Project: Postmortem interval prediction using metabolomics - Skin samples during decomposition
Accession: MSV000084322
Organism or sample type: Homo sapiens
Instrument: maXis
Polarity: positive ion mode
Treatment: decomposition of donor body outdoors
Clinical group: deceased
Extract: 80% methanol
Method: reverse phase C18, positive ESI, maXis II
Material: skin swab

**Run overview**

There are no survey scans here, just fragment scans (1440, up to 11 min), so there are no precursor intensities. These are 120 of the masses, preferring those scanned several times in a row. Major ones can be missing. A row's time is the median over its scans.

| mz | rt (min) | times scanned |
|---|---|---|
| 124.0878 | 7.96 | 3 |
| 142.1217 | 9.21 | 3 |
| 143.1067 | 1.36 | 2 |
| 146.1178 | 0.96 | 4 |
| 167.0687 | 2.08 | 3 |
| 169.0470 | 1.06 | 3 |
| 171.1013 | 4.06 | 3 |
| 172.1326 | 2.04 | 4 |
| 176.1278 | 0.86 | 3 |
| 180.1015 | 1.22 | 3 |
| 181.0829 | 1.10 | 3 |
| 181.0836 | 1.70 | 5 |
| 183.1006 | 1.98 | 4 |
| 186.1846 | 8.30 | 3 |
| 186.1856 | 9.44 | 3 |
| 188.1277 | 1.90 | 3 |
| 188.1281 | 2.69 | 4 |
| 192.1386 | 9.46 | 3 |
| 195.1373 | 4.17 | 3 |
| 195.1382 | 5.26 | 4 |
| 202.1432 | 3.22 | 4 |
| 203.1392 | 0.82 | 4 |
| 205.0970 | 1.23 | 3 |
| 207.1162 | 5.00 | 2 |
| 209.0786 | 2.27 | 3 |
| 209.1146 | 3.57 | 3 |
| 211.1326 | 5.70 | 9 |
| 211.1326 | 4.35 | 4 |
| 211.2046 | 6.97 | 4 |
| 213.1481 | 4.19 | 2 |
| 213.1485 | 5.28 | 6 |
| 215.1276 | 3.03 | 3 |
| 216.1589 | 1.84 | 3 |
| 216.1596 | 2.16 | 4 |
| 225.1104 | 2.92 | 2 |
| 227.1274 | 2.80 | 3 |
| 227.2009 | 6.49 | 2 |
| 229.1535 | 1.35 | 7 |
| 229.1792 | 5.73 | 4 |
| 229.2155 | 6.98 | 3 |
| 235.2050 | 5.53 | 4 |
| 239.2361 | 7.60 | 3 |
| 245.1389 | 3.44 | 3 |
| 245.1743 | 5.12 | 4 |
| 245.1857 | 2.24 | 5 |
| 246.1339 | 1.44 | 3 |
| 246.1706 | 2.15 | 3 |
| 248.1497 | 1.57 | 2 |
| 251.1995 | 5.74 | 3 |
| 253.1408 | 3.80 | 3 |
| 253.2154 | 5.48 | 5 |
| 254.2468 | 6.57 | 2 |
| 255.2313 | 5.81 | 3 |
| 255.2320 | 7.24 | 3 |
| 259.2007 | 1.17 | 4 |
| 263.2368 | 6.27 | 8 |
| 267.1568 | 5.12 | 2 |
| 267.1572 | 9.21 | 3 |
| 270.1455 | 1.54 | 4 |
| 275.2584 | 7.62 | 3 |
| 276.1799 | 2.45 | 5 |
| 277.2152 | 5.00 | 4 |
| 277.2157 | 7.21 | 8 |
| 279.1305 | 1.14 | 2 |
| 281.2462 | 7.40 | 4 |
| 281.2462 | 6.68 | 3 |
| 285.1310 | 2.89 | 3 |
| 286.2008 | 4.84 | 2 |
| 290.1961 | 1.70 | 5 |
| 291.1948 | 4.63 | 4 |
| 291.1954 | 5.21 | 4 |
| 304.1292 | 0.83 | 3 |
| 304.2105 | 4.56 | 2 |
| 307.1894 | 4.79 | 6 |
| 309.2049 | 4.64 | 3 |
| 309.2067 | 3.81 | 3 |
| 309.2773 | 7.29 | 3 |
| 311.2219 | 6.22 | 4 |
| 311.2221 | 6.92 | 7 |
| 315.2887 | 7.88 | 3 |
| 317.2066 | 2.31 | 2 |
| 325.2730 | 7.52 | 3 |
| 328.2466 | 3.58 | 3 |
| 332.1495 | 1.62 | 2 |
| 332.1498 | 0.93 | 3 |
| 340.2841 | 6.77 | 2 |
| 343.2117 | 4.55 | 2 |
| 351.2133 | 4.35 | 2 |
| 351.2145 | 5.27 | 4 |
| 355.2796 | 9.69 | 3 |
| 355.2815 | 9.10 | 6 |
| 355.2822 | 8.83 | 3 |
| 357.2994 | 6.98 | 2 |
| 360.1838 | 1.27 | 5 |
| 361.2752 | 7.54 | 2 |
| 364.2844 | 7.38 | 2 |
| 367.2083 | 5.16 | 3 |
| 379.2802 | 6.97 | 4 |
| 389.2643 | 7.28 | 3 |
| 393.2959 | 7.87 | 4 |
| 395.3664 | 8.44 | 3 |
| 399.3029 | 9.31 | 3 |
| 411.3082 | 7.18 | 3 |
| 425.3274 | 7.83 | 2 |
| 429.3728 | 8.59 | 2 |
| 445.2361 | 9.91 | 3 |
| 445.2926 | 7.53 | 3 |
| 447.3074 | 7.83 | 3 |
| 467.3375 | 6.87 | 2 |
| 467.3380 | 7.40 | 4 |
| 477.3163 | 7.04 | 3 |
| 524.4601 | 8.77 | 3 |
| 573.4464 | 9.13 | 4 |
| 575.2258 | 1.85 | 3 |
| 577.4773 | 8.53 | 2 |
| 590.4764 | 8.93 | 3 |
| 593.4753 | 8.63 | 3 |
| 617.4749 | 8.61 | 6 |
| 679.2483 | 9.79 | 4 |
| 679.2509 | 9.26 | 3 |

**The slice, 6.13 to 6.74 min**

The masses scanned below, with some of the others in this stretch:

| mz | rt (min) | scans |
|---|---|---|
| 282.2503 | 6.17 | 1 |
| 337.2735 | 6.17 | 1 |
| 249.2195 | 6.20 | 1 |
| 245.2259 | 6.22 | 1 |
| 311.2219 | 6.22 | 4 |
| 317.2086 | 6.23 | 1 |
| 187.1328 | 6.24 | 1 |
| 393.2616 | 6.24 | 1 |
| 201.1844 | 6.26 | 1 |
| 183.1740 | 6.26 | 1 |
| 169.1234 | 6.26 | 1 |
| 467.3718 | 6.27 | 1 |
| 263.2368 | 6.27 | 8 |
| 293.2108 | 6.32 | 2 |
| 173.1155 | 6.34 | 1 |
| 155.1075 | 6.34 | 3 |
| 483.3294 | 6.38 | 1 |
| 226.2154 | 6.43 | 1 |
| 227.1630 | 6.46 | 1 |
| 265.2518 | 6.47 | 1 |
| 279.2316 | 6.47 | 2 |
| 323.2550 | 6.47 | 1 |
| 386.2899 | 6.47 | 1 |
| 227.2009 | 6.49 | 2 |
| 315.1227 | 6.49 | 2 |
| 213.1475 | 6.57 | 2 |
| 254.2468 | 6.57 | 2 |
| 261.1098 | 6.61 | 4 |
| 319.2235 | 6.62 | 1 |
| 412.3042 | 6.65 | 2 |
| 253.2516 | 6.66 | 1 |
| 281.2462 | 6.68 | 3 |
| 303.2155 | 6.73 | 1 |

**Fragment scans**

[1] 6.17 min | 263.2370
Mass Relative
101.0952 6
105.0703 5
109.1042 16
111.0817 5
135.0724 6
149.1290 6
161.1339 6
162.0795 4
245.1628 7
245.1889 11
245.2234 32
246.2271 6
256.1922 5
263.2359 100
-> Tentative composition C18H31O+.

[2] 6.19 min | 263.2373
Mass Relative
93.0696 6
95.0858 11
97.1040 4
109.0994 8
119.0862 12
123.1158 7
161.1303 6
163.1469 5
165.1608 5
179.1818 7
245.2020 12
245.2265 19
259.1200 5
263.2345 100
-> The ion is C18H31O+.

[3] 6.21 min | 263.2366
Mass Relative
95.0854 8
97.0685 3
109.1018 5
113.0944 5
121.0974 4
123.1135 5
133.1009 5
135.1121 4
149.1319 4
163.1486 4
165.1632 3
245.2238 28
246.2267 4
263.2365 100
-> The ion is C18H31O+. Class: Fatty Acyls.
Peak assignments:
- m/z 263.2365 C18H31O+ precursor
- m/z 245.2238 C18H29+
- m/z 165.1632 C12H21+
- m/z 163.1486 C12H19+
- m/z 149.1319 C11H17+
- m/z 133.1009 C10H13+
- m/z 113.0944 C7H13O+
- m/z 109.1018 C8H13+
- m/z 95.0854 C7H11+

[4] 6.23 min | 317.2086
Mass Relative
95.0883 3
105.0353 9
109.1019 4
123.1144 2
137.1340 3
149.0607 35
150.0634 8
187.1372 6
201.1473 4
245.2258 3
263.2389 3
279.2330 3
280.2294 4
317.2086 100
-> Tentative composition C20H29O3+. This scan alone may not settle the call.
Peak assignments:
- m/z 317.2086 C20H29O3+ precursor
- m/z 245.2258 C18H29+
- m/z 201.1473 C11H21O3+
- m/z 149.0607 C9H9O2+
- m/z 137.1340 C10H17+
- m/z 109.1019 C8H13+
- m/z 105.0353 C7H5O+

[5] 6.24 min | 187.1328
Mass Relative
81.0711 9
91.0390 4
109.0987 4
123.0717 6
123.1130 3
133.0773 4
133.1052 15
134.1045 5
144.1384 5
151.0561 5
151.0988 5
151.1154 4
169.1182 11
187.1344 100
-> The ion is C10H19O3+. This scan alone may not settle the call.

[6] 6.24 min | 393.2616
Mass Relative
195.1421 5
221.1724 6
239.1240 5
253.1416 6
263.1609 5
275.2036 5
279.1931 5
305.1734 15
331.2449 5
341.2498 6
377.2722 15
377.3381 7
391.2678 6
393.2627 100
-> Tentative composition C23H37O5+. This ion alone may not settle the call.

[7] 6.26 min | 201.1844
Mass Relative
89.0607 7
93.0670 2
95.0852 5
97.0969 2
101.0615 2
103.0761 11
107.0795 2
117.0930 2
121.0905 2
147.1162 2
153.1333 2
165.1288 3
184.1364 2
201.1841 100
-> Ion C12H25O2+, likely [M+H]+ of C12H24O2; structure open.

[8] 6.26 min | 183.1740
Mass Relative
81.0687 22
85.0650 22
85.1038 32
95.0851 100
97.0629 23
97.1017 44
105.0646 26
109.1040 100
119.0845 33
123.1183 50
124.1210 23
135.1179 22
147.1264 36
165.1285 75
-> Ion C12H23O+, likely [M+H]+ of C12H22O; structure open.

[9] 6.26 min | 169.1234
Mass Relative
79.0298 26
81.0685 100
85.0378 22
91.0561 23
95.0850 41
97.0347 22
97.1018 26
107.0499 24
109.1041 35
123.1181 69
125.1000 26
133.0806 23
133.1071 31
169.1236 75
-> Tentative composition C10H17O2+.

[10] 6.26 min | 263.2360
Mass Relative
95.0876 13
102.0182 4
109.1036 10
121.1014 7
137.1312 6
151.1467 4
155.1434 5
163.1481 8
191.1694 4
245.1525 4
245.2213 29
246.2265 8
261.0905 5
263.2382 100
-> Tentative composition C18H31O+.

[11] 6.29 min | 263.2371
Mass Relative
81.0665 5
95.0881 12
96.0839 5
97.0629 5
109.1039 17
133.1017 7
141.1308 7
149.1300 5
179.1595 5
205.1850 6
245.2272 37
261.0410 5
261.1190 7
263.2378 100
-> Tentative composition C18H31O+.

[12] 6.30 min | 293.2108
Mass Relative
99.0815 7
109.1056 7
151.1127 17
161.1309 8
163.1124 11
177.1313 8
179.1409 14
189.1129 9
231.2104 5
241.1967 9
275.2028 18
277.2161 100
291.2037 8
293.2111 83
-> Ion C18H29O3+, likely [M+H]+ of C18H28O3; structure open.

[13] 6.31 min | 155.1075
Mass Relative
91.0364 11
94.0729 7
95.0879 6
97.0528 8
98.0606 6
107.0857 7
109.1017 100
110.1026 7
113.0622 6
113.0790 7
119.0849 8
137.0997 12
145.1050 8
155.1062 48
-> Ion C9H15O2+, likely [M+H]+ of C9H14O2; structure open. This scan alone may not settle the call.
Peak assignments:
- m/z 155.1062 C9H15O2+ precursor
- m/z 119.0849 C9H11+
- m/z 109.1017 C8H13+
- m/z 107.0857 C8H11+
Ranked candidates for C9H14O2 [M+H]+:
- 0.34 4-methyl-2-propan-2-yl-2,3-dihydropyran-6-one, CC1=CC(=O)OC(C(C)C)C1
- 0.14 2-nonen-4-olide, CCCCCC1C=CC(=O)O1
- 0.03 2-butan-2-yl-2,3-dihydropyran-6-one, CCC(C)C1CC=CC(=O)O1
- 0.03 2-butyl-3-methyl-2H-furan-5-one, CCCCC1OC(=O)C=C1C
- 0.03 2-(3-methylcyclohexen-1-yl)acetic acid, CC1C=C(CC(=O)O)CCC1
- 0.43 none of these

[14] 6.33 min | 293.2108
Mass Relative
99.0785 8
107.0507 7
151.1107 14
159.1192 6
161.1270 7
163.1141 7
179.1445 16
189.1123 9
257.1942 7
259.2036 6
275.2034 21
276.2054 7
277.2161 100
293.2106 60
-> The ion is C18H29O3+.

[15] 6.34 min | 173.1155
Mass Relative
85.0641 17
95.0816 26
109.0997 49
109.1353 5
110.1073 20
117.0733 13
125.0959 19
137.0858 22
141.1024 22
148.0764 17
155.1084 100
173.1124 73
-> Precursor loses CH2O2 + H2O to 109.0997. Candidate ion formulas, none certain: C9H17O3+ 0.89. If right, neutral C9H16O3, [M+H]+. Assuming C9H17O3+: assigned ions: 155.1084 C9H15O2+, 125.0959 C8H13O+, 109.0997 C8H13+, 85.0641 C5H9O+. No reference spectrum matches.

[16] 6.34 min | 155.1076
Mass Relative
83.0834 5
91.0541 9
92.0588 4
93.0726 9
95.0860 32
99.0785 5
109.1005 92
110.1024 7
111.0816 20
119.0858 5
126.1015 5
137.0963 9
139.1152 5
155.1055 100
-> The ion is C9H15O2+.
Peak assignments:
- m/z 155.1055 C9H15O2+ precursor
- m/z 137.0963 C9H13O+
- m/z 119.0858 C9H11+
- m/z 111.0816 C7H11O+
- m/z 109.1005 C8H13+
- m/z 95.0860 C7H11+
- m/z 91.0541 C7H7+

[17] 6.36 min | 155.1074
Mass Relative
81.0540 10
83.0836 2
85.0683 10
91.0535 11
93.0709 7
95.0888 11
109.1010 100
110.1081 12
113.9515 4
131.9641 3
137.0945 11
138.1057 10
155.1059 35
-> Ion C9H15O2+, likely [M+H]+ of C9H14O2; structure open.
Peak assignments:
- m/z 155.1059 C9H15O2+ precursor
- m/z 137.0945 C9H13O+
- m/z 109.1010 C8H13+
- m/z 93.0709 C7H9+
- m/z 91.0535 C7H7+
Ranked candidates for C9H14O2 [M+H]+:
- 0.43 2-nonen-4-olide, CCCCCC1C=CC(=O)O1
- 0.05 2-butan-2-yl-2,3-dihydropyran-6-one, CCC(C)C1CC=CC(=O)O1
- 0.03 2-butyl-3-methyl-2H-furan-5-one, CCCCC1OC(=O)C=C1C
- 0.49 none of these

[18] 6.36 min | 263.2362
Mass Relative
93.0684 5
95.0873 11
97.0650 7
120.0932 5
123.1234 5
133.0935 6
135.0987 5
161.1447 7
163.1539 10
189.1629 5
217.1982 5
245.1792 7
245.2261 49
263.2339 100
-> Precursor loses H2O to 245.2261. Candidate ion formulas, none certain: C18H31O+ 0.91. Assuming C18H31O+: assigned product ions: 245.2261 C18H29+, 189.1629 C14H21+, 97.0650 C6H9O+, 95.0873 C7H11+, 93.0684 C7H9+. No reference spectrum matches.

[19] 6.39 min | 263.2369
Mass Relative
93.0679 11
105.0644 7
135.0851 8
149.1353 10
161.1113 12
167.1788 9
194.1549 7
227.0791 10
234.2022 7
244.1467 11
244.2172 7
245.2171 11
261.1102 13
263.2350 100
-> The ion is C18H31O+. This scan alone may not settle the call.

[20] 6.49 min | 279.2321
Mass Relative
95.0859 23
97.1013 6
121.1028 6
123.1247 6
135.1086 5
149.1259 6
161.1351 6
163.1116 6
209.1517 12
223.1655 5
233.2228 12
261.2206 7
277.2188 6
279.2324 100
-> The ion is C18H31O2+.

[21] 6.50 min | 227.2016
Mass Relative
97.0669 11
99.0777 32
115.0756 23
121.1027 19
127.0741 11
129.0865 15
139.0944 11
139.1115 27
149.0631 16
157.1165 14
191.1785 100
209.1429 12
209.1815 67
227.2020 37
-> Tentative composition C14H27O2+.

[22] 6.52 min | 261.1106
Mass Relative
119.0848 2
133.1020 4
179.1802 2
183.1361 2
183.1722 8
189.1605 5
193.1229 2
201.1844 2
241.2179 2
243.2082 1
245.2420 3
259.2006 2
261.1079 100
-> Tentative composition C13H18NaO4+. This ion alone may not settle the call.

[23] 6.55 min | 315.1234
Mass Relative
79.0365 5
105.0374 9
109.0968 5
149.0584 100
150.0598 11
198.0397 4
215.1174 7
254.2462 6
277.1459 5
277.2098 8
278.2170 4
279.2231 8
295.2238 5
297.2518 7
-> [M+H]+ of C18H18O5; a weak lead is Diethylene glycol dibenzoate, O=C(OCCOCCOC(=O)c1ccccc1)c1ccccc1 or something close to it.
Peak assignments:
- m/z 149.0584 C9H9O2+
Ranked candidates for C18H18O5 [M+H]+:
- 0.43 Diethylene glycol dibenzoate, O=C(OCCOCCOC(=O)c1ccccc1)c1ccccc1
- 0.57 none of these

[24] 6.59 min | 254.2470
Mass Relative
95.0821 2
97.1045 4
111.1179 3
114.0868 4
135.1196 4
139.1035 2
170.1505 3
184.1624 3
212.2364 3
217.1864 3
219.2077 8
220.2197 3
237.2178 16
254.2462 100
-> Tentative composition C16H32NO+.

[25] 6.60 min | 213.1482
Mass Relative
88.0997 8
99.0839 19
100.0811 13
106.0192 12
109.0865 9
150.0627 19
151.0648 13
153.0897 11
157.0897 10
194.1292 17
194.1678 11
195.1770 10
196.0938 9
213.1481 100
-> Tentative composition C12H21O3+. This scan alone may not settle the call.

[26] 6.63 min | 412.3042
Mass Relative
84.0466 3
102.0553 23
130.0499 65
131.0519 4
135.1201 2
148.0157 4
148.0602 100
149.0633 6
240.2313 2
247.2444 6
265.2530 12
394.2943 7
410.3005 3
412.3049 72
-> A weak lead: FA 18:1 amide of glutamic acid, C23H41NO5, [M+H]+.
Peak assignments:
- m/z 412.3049 C23H42NO5+ precursor
- m/z 394.2943 C23H40NO4+
- m/z 265.2530 C18H33O+
- m/z 247.2444 C18H31+
- m/z 148.0602 C5H10NO4+
- m/z 130.0499 C5H8NO3+
- m/z 102.0553 C4H8NO2+

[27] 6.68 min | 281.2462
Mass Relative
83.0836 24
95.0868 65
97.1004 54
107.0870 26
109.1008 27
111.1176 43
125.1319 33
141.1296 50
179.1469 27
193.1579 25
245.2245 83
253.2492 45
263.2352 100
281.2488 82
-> The ion is C18H33O2+. Class: Fatty Acyls.
Peak assignments:
- m/z 281.2488 C18H33O2+ precursor
- m/z 263.2352 C18H31O+
- m/z 245.2245 C18H29+
- m/z 193.1579 C13H21O+
- m/z 125.1319 C9H17+
- m/z 111.1176 C8H15+
- m/z 109.1008 C8H13+
- m/z 107.0870 C8H11+
- m/z 97.1004 C7H13+
- m/z 95.0868 C7H11+

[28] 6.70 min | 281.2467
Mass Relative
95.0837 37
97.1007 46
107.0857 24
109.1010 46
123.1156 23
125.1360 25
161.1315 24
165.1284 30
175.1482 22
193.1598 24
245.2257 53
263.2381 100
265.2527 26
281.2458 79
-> The ion is C18H33O2+.
Peak assignments:
- m/z 263.2381 C18H31O+
- m/z 245.2257 C18H29+
- m/z 193.1598 C13H21O+
- m/z 165.1284 C11H17O+
- m/z 123.1156 C9H15+
- m/z 109.1010 C8H13+
- m/z 107.0857 C8H11+
- m/z 97.1007 C7H13+

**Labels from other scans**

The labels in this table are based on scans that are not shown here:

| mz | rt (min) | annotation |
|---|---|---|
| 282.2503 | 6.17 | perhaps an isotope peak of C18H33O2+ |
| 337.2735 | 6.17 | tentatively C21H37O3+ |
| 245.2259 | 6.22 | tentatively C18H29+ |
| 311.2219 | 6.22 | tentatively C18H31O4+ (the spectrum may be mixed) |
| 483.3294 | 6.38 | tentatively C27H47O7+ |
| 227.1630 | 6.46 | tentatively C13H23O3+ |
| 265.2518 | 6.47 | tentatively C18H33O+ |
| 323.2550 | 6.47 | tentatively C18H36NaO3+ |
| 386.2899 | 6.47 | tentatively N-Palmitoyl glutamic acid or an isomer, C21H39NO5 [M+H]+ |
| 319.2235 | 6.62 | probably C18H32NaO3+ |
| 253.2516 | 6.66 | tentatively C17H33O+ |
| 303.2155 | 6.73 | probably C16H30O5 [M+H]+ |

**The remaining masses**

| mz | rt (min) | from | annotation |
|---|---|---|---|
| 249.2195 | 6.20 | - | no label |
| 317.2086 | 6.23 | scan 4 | tentatively C20H29O3+ |
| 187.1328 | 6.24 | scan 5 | probably C10H19O3+ |
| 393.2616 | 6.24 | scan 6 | tentatively C23H37O5+ |
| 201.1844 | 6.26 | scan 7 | probably C12H24O2 [M+H]+ |
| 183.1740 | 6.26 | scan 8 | probably C12H22O [M+H]+ |
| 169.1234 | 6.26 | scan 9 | tentatively C10H17O2+ |
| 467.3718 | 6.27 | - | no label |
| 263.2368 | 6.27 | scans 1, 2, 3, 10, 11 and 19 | tentatively C18H31O+ |
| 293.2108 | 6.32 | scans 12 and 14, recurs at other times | probably C18H28O3 [M+H]+ (perhaps background, or a peak's tail) |
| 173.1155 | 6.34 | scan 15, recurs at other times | no label (perhaps background, or a peak's tail) |
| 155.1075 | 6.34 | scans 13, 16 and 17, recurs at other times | probably C9H14O2 [M+H]+ (perhaps background, or a peak's tail) |
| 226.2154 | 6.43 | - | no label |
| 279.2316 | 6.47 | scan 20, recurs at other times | probably C18H31O2+ (perhaps background, or a peak's tail) |
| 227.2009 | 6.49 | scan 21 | tentatively C14H27O2+ |
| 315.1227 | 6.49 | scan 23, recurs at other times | tentatively Diethylene glycol dibenzoate or an isomer, C18H18O5 [M+H]+, usually a lab contaminant (perhaps background, or a peak's tail) |
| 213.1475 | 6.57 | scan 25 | tentatively C12H21O3+ |
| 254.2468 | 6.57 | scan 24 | tentatively C16H32NO+ |
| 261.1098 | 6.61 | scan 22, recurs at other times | tentatively C13H18NaO4+ (perhaps background, or a peak's tail) |
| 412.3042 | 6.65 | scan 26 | tentatively FA 18:1 amide of glutamic acid, C23H41NO5 [M+H]+ |
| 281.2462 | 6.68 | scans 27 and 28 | C18H33O2+ |